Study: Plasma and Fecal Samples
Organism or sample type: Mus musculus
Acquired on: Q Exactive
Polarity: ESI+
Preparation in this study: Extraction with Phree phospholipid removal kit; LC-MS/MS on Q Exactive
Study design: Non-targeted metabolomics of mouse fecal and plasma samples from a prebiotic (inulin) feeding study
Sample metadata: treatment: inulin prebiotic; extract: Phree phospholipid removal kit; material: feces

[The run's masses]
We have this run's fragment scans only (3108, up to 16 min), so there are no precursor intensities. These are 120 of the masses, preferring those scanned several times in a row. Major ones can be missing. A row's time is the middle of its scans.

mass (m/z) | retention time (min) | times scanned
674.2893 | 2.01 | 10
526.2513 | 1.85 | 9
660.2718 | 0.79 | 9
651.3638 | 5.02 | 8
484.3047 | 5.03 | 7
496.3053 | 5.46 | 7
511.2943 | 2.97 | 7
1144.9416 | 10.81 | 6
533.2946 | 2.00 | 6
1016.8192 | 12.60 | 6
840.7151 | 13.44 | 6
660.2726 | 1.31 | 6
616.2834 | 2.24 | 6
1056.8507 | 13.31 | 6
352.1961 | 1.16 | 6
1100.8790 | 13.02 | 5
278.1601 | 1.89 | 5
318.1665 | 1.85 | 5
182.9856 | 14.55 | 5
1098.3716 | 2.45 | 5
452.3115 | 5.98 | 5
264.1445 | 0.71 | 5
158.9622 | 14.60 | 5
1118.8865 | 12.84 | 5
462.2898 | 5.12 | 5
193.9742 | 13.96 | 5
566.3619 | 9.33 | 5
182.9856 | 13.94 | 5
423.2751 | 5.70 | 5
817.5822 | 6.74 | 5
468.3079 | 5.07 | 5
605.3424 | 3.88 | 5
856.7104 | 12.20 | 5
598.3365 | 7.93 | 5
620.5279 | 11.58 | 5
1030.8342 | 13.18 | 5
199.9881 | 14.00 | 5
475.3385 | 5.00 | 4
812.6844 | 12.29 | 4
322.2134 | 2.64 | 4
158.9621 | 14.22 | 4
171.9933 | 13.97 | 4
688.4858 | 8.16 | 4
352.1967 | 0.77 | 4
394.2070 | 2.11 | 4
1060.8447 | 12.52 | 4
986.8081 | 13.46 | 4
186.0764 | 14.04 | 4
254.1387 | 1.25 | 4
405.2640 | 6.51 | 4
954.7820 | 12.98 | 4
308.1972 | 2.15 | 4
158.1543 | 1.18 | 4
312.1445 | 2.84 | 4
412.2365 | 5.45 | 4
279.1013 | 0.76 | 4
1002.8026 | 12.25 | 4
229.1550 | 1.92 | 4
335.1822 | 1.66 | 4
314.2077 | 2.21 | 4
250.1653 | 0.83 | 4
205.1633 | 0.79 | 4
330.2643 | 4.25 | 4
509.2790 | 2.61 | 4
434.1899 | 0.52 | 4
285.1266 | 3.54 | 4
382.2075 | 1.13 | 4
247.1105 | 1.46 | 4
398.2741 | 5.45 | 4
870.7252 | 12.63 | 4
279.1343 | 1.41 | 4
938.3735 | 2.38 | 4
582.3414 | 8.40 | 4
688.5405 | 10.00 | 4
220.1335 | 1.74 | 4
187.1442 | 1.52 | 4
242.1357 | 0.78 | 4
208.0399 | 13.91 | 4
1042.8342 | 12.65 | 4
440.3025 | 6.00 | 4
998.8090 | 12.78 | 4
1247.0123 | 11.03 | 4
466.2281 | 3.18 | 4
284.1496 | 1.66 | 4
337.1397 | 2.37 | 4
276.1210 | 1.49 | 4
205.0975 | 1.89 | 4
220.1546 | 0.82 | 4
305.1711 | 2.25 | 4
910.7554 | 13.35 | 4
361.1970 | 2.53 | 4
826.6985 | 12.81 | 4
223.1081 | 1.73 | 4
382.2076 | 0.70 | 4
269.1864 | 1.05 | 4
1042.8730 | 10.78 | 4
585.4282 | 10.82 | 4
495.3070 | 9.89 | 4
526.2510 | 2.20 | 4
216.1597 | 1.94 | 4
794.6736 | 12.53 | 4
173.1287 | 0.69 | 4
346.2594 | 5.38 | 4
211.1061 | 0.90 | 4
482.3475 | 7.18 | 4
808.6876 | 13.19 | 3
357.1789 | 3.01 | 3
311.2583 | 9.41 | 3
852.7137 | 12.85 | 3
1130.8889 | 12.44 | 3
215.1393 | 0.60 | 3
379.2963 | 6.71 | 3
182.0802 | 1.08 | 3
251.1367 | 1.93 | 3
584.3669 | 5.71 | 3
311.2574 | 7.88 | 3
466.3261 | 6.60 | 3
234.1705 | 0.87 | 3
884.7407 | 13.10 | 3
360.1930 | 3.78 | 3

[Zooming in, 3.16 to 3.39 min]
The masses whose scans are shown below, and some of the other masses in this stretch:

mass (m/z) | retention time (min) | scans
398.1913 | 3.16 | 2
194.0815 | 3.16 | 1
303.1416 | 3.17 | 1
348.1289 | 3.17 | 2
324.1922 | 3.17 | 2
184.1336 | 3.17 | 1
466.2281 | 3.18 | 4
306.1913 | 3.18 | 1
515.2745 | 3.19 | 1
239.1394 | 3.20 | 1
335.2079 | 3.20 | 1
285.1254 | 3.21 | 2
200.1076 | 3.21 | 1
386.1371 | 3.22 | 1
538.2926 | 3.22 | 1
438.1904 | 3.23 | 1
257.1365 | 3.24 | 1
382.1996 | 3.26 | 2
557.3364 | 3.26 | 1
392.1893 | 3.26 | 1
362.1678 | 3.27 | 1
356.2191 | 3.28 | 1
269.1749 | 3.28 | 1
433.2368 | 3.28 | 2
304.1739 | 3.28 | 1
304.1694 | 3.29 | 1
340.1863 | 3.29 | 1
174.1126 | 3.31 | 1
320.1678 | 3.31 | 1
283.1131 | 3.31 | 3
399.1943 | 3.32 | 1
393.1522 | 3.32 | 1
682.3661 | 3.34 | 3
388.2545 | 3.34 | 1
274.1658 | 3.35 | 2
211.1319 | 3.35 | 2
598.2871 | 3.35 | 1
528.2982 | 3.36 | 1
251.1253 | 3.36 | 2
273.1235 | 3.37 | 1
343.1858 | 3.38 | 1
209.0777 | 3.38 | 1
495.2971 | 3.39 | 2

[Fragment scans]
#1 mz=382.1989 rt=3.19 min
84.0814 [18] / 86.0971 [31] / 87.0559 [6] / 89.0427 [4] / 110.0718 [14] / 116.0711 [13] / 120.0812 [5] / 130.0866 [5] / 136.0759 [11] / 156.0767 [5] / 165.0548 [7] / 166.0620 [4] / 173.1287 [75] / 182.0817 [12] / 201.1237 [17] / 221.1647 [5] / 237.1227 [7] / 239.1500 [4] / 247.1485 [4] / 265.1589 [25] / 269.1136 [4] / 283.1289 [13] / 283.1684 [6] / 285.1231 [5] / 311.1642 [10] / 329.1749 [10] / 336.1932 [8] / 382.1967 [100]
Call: Precursor loses CH2O2 to 336.1932. Ion formula probably C18H28N3O6+. A better scan would help confirm this. Confidence 0.72.
Structure candidates for C18H27N3O6 [M+H]+, most likely first: Ser-Ile-Tyr, CCC(C)C(NC(=O)C(N)CO)C(=O)NC(Cc1ccc(O)cc1)C(=O)O 0.09 | Ser-Leu-Tyr, CC(C)CC(NC(=O)C(N)CO)C(=O)NC(Cc1ccc(O)cc1)C(=O)O 0.08 | Ile-Ser-Tyr, CCC(C)C(N)C(=O)NC(CO)C(=O)NC(Cc1ccc(O)cc1)C(=O)O 0.08 | Leu-Ser-Tyr, CC(C)CC(N)C(=O)NC(CO)C(=O)NC(Cc1ccc(O)cc1)C(=O)O 0.03 | Thr-Val-Tyr, CC(C)C(NC(=O)C(N)C(C)O)C(=O)NC(Cc1ccc(O)cc1)C(=O)O 0.03 | other 0.69

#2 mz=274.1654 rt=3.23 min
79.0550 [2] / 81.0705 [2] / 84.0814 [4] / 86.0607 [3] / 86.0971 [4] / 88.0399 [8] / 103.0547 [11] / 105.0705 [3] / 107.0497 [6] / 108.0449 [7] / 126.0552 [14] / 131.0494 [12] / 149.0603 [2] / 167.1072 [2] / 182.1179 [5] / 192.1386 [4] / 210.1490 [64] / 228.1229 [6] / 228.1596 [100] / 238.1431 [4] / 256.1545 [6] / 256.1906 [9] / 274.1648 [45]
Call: Peaks explained: 228.1596 C12H22NO3+, 210.1490 C12H20NO2+, 131.0494 C9H7O+, 126.0552 C6H8NO2+. Likely formula C13H23NO5 ([M+H]+, ion C13H24NO5+). Confidence 0.96. Class: Carboxylic acids and derivatives.

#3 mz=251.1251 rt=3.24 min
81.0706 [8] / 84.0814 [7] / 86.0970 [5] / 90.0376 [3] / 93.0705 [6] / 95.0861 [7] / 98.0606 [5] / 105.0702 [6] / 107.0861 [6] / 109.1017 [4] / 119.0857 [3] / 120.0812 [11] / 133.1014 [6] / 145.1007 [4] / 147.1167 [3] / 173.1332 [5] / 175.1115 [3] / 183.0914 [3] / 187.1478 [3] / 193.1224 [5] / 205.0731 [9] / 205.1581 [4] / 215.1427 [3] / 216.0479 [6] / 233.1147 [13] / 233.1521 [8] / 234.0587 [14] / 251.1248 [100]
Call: Precursor loses H2O to 233.1147. Small ions: 107.0861 C8H11+, 95.0861 C7H11+, 93.0705 C7H9+, 84.0814 C5H10N+, 81.0706 C6H9+. No formula scored well. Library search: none.

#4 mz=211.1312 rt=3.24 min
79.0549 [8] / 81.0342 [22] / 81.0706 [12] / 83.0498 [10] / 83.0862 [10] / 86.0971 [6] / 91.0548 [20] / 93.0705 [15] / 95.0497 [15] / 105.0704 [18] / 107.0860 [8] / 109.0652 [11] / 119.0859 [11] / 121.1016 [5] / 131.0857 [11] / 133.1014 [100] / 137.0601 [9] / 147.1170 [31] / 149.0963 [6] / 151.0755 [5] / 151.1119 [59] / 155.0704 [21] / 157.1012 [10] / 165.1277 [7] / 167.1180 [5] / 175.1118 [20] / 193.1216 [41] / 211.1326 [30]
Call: Precursor loses H2O to 193.1216. Small ions: 165.1277 C11H17O+, 147.1170 C11H15+, 133.1014 C10H13+, 86.0971 C5H12N+, 83.0862 C6H11+. No formula scored well. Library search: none.

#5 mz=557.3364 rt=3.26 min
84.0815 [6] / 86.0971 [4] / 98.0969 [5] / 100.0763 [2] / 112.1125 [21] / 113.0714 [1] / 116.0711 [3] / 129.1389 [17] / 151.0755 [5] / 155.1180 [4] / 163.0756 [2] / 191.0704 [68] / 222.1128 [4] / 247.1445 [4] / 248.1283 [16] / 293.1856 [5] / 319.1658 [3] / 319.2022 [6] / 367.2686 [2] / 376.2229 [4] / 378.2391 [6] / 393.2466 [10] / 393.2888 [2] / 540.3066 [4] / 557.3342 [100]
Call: Ion formula probably C30H45N4O6+. Confidence 0.56.

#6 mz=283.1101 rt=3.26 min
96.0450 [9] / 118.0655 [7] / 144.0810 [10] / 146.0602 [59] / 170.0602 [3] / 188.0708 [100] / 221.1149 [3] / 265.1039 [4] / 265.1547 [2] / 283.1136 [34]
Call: Small ions: 144.0810 C10H10N+, 118.0655 C8H8N+, 96.0450 C5H6NO+. Candidate ion formulas, none certain: C13H19N2O3S+, score 0.12. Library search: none.

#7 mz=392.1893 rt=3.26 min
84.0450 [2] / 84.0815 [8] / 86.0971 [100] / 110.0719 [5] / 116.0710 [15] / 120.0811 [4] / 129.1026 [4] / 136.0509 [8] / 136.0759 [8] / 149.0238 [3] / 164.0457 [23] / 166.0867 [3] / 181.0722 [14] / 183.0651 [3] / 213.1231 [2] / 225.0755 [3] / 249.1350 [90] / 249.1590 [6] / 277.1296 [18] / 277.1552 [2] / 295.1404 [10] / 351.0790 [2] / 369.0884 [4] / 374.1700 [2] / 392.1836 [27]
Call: Small ions: 136.0759 C8H10NO+, 116.0710 C5H10NO2+, 86.0971 C5H12N+, 84.0815 C5H10N+. No formula scored well. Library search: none.

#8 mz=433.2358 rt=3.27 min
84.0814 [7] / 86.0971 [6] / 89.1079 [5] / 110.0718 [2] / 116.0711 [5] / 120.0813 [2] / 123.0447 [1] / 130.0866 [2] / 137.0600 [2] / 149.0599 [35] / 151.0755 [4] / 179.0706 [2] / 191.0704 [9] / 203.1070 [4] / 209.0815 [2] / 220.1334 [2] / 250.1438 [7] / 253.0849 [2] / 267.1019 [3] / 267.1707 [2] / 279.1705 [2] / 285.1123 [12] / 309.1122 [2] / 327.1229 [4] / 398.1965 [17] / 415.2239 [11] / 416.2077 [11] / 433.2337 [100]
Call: Small ions: 130.0866 C6H12NO2+, 116.0711 C5H10NO2+, 89.1079 C4H13N2+, 86.0971 C5H12N+, 84.0814 C5H10N+. Candidate ion formulas, none certain: C23H33N2O6+, score 0.40. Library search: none.

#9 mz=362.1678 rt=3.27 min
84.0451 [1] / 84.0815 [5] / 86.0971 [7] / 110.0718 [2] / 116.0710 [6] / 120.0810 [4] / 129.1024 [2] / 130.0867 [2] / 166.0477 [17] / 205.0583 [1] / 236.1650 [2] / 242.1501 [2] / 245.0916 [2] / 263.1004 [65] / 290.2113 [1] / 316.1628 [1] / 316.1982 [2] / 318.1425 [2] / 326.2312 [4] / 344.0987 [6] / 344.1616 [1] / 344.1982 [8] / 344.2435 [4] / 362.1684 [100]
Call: Small ions: 120.0810 C8H10N+, 116.0710 C5H10NO2+, 86.0971 C5H12N+, 84.0815 C5H10N+. No formula scored well. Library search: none.

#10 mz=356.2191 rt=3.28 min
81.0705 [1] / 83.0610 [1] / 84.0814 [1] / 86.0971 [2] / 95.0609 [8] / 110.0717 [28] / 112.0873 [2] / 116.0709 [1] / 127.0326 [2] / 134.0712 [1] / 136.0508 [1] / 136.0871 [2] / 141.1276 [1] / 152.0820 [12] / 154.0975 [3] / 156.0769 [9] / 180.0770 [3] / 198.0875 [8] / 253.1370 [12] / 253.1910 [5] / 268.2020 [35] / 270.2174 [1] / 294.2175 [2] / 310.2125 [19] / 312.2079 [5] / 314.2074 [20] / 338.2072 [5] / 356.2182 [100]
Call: Assigned ions: 314.2074 C15H28N3O4+, 310.2125 C16H28N3O3+, 268.2020 C14H26N3O2+, 110.0717 C5H8N3+. Ion formula probably C17H30N3O5+. Confidence 0.60.
Structure candidates for C17H29N3O5 [M+H]+, most likely first: N(alpha)-acetyl-N(tele)-(1,4-dihydroxynonan-3-yl)-histidine, CCCCCC(O)C(CCO)n1cnc(CC(NC(C)=O)C(=O)O)c1 0.41 | other 0.59

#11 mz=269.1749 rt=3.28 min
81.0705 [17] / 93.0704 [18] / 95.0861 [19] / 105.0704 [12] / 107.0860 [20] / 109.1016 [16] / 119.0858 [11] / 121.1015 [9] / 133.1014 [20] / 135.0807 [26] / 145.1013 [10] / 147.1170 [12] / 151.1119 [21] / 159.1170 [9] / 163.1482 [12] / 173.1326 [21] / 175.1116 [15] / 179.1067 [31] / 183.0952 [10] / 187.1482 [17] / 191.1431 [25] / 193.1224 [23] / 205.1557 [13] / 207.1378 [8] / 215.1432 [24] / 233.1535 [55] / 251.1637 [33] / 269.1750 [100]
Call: Assigned product ions: 251.1637 C15H23O3+, 233.1535 C15H21O2+. Likely formula C15H24O4 ([M+H]+, ion C15H25O4+). Confidence 0.89.
Structure candidates for C15H24O4 [M+H]+, most likely first: Deoxydihydro-artemisinin, CC1CCC2C(C)C(O)OC3OC4(C)CCC1C32O4 0.07 | CC1CCC2C(C)COC3OC4(C)CCC1C32OO4 0.03 | other 0.90

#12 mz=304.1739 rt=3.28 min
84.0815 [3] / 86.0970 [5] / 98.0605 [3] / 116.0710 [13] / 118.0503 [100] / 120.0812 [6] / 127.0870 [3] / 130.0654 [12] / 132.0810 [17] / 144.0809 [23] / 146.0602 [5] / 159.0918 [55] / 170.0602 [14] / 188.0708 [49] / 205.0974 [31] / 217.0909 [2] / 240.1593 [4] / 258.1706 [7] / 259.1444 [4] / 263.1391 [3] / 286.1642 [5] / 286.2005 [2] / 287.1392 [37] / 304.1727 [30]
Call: Ion formula probably C14H26NO6+. A better scan would help confirm this. Confidence 0.72.

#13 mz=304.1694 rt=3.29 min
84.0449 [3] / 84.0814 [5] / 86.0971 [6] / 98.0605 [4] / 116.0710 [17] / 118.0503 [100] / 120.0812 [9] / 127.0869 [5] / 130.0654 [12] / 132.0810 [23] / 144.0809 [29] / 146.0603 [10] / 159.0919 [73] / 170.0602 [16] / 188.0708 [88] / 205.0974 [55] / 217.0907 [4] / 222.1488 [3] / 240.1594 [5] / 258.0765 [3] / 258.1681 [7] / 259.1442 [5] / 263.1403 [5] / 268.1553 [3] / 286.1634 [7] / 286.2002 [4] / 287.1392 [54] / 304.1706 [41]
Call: Small ions: 144.0809 C10H10N+, 132.0810 C9H10N+, 130.0654 C9H8N+, 118.0503 C4H8NO3+, 116.0710 C5H10NO2+. No formula scored well. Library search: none.

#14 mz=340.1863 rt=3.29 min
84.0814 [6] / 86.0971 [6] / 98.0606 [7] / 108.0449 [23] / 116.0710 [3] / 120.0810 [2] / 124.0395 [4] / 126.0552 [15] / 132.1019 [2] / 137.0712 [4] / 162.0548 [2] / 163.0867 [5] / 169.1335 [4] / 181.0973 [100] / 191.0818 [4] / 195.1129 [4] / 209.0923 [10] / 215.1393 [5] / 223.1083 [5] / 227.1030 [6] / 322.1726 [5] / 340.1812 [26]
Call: Peaks explained: 181.0973 C9H13N2O2+, 108.0449 C6H6NO+. Likely formula C16H25N3O5 ([M+H]+, ion C16H26N3O5+). Confidence 0.76. Class: Carboxylic acids and derivatives.

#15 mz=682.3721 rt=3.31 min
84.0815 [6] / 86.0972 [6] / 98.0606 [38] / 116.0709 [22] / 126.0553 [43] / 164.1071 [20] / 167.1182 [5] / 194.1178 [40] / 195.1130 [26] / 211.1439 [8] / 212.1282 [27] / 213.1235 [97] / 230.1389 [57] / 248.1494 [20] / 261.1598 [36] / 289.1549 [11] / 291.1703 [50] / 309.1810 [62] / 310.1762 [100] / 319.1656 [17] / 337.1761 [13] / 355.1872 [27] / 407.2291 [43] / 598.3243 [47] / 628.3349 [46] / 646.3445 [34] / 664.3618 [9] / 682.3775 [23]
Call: Small ions: 126.0553 C6H8NO2+, 116.0709 C5H10NO2+, 98.0606 C5H8NO+, 86.0972 C5H12N+, 84.0815 C5H10N+. No formula scored well. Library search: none.

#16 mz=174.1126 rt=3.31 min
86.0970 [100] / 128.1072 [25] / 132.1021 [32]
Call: Precursor loses C2H2O to 132.1021, CH2O2 to 128.1072. Peaks explained: 132.1021 C6H14NO2+, 86.0970 C5H12N+. Tentatively N-acetyl-l-leucine, CC(=O)NC(CC(C)C)C(=O)O or a related isomer (C8H15NO3, [M+H]+). Confidence 0.63. Class: Carboxylic acids and derivatives.

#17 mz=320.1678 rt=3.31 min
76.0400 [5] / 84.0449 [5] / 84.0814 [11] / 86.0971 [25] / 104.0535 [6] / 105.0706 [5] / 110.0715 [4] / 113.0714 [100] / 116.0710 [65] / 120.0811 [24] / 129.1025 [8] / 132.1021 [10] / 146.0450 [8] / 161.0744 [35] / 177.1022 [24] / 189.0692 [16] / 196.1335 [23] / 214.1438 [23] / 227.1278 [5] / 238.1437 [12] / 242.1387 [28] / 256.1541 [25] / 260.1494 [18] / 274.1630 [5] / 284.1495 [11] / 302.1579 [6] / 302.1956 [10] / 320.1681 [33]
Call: Small ions: 120.0811 C8H10N+, 116.0710 C5H10NO2+, 113.0714 C5H9N2O+, 86.0971 C5H12N+, 84.0814 C5H10N+. No formula scored well. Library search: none.

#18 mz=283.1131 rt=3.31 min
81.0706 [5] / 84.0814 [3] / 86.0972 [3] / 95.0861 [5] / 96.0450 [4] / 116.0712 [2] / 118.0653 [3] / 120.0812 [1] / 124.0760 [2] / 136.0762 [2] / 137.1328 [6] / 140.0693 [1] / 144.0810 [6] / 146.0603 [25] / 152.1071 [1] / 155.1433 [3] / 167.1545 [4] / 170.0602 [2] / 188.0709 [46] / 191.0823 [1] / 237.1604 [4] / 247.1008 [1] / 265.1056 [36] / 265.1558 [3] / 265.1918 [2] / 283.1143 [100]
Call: Small ions: 144.0810 C10H10N+, 137.1328 C10H17+, 96.0450 C5H6NO+, 95.0861 C7H11+, 81.0706 C6H9+. No formula scored well. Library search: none.

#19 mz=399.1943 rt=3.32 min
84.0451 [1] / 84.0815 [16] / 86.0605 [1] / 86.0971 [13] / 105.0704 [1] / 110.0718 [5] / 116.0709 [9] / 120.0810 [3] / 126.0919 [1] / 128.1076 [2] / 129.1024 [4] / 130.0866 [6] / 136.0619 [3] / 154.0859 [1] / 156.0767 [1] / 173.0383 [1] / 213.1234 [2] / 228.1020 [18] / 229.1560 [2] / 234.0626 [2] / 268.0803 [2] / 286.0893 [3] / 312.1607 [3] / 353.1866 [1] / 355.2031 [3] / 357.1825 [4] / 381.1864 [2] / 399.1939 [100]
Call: Small ions: 130.0866 C6H12NO2+, 129.1024 C6H13N2O+, 116.0709 C5H10NO2+, 86.0971 C5H12N+, 84.0815 C5H10N+. No formula scored well. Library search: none.

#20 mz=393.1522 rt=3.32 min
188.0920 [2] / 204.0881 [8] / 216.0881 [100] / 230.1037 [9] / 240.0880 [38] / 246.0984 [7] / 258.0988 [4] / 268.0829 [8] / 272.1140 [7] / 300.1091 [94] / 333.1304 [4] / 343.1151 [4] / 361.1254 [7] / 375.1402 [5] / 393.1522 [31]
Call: Assigned ions: 375.1402 C16H19N6O5+, 361.1254 C15H17N6O5+, 300.1091 C14H14N5O3+. Tentatively COC(=O)NC(C(=O)OC)C(O)Cc1c(C)nc2n(C)c3nc[nH]c3c(=O)n12 (C16H20N6O6, [M+H]+). Confidence 0.67. Class: Carboxylic acids and derivatives.
Structure candidates for C16H20N6O6 [M+H]+, most likely first: COC(=O)NC(C(=O)OC)C(O)Cc1c(C)nc2n(C)c3nc[nH]c3c(=O)n12 0.67 | COC(=O)NC(CC(O)c1c(C)nc2n(C)c3nc[nH]c3c(=O)n12)C(=O)OC (in silico) 0.03 | other 0.30

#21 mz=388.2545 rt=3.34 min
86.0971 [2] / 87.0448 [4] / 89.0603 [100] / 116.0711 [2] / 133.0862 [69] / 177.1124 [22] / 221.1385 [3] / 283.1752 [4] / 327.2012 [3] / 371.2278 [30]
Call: Peaks explained: 371.2278 C16H35O9+, 133.0862 C6H13O3+, 89.0603 C4H9O2+. C16H34O9, seen as [M+NH4]+; assigned to Octaethylene glycol, OCCOCCOCCOCCOCCOCCOCCOCCO. Confidence 0.91. Class: Organooxygen compounds.
Structure candidates for C16H34O9 [M+NH4]+, most likely first: Octaethylene glycol, OCCOCCOCCOCCOCCOCCOCCOCCO 0.91 | other 0.09

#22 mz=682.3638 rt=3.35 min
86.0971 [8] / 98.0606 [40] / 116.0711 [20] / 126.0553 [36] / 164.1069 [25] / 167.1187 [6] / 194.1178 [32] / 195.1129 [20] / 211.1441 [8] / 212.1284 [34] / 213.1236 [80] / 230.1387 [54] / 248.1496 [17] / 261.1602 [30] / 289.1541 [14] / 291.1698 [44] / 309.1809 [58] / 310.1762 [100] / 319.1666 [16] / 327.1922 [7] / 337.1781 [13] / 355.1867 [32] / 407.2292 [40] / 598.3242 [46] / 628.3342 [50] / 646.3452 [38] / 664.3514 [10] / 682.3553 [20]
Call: Precursor loses 2 H2O to 646.3452, 3 H2O to 628.3342. Small ions: 167.1187 C9H15N2O+, 126.0553 C6H8NO2+, 116.0711 C5H10NO2+, 98.0606 C5H8NO+, 86.0971 C5H12N+. No formula scored well. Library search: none.

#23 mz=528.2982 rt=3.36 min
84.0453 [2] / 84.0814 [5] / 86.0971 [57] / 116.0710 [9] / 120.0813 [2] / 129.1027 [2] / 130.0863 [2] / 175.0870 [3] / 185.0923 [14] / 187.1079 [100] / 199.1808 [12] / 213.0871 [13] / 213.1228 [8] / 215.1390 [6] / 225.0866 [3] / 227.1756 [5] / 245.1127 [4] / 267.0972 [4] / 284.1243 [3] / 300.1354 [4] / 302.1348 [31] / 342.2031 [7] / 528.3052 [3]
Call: Small ions: 116.0710 C5H10NO2+, 86.0971 C5H12N+, 84.0814 C5H10N+. No formula scored well. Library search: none.

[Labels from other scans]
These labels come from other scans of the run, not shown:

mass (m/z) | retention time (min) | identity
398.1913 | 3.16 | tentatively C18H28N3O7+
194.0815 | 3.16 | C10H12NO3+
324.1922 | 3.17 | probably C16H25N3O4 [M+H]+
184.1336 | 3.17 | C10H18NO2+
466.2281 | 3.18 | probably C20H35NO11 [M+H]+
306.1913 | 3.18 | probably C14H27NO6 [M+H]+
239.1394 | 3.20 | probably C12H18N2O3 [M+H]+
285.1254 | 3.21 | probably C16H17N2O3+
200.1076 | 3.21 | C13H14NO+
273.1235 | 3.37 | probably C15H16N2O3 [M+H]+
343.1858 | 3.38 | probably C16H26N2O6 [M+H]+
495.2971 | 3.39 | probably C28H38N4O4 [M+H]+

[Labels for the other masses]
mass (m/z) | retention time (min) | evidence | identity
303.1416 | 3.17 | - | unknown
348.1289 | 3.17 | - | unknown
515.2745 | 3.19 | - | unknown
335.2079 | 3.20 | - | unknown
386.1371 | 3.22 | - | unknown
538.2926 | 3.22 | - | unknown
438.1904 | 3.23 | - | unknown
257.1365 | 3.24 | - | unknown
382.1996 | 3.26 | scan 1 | tentatively C18H28N3O6+
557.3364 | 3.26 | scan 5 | tentatively C30H45N4O6+
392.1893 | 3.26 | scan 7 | unknown
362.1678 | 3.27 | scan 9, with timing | probably [M+Na]+ of the molecule that gives 340.1863 (C16H25N3O5)
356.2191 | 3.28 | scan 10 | tentatively C17H30N3O5+
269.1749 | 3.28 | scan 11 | probably C15H24O4 [M+H]+
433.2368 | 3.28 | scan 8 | unknown
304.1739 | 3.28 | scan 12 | tentatively C14H26NO6+
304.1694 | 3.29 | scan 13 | unknown
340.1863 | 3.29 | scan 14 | probably C16H25N3O5 [M+H]+
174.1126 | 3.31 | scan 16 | tentatively N-acetyl-l-leucine or an isomer, C8H15NO3 [M+H]+
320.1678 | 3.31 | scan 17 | unknown
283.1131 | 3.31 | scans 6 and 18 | unknown
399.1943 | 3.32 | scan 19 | unknown
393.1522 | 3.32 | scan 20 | tentatively COC(=O)NC(C(=O)OC)C(O)Cc1c(C)nc2n(C)c3nc[nH]c3c(=O)n12, C16H20N6O6 [M+H]+
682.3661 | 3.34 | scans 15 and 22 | unknown
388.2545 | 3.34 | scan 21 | Octaethylene glycol, C16H34O9 [M+NH4]+, usually a lab contaminant
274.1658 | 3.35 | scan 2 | probably C13H23NO5 [M+H]+
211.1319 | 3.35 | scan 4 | unknown
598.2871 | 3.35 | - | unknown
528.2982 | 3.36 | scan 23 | unknown
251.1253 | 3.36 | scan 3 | unknown
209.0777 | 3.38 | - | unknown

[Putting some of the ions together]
- At 3.29 min, 2 masses probably come from one molecule, C16H25N3O5: 340.1863 [M+H]+ and 362.1678 [M+Na]+.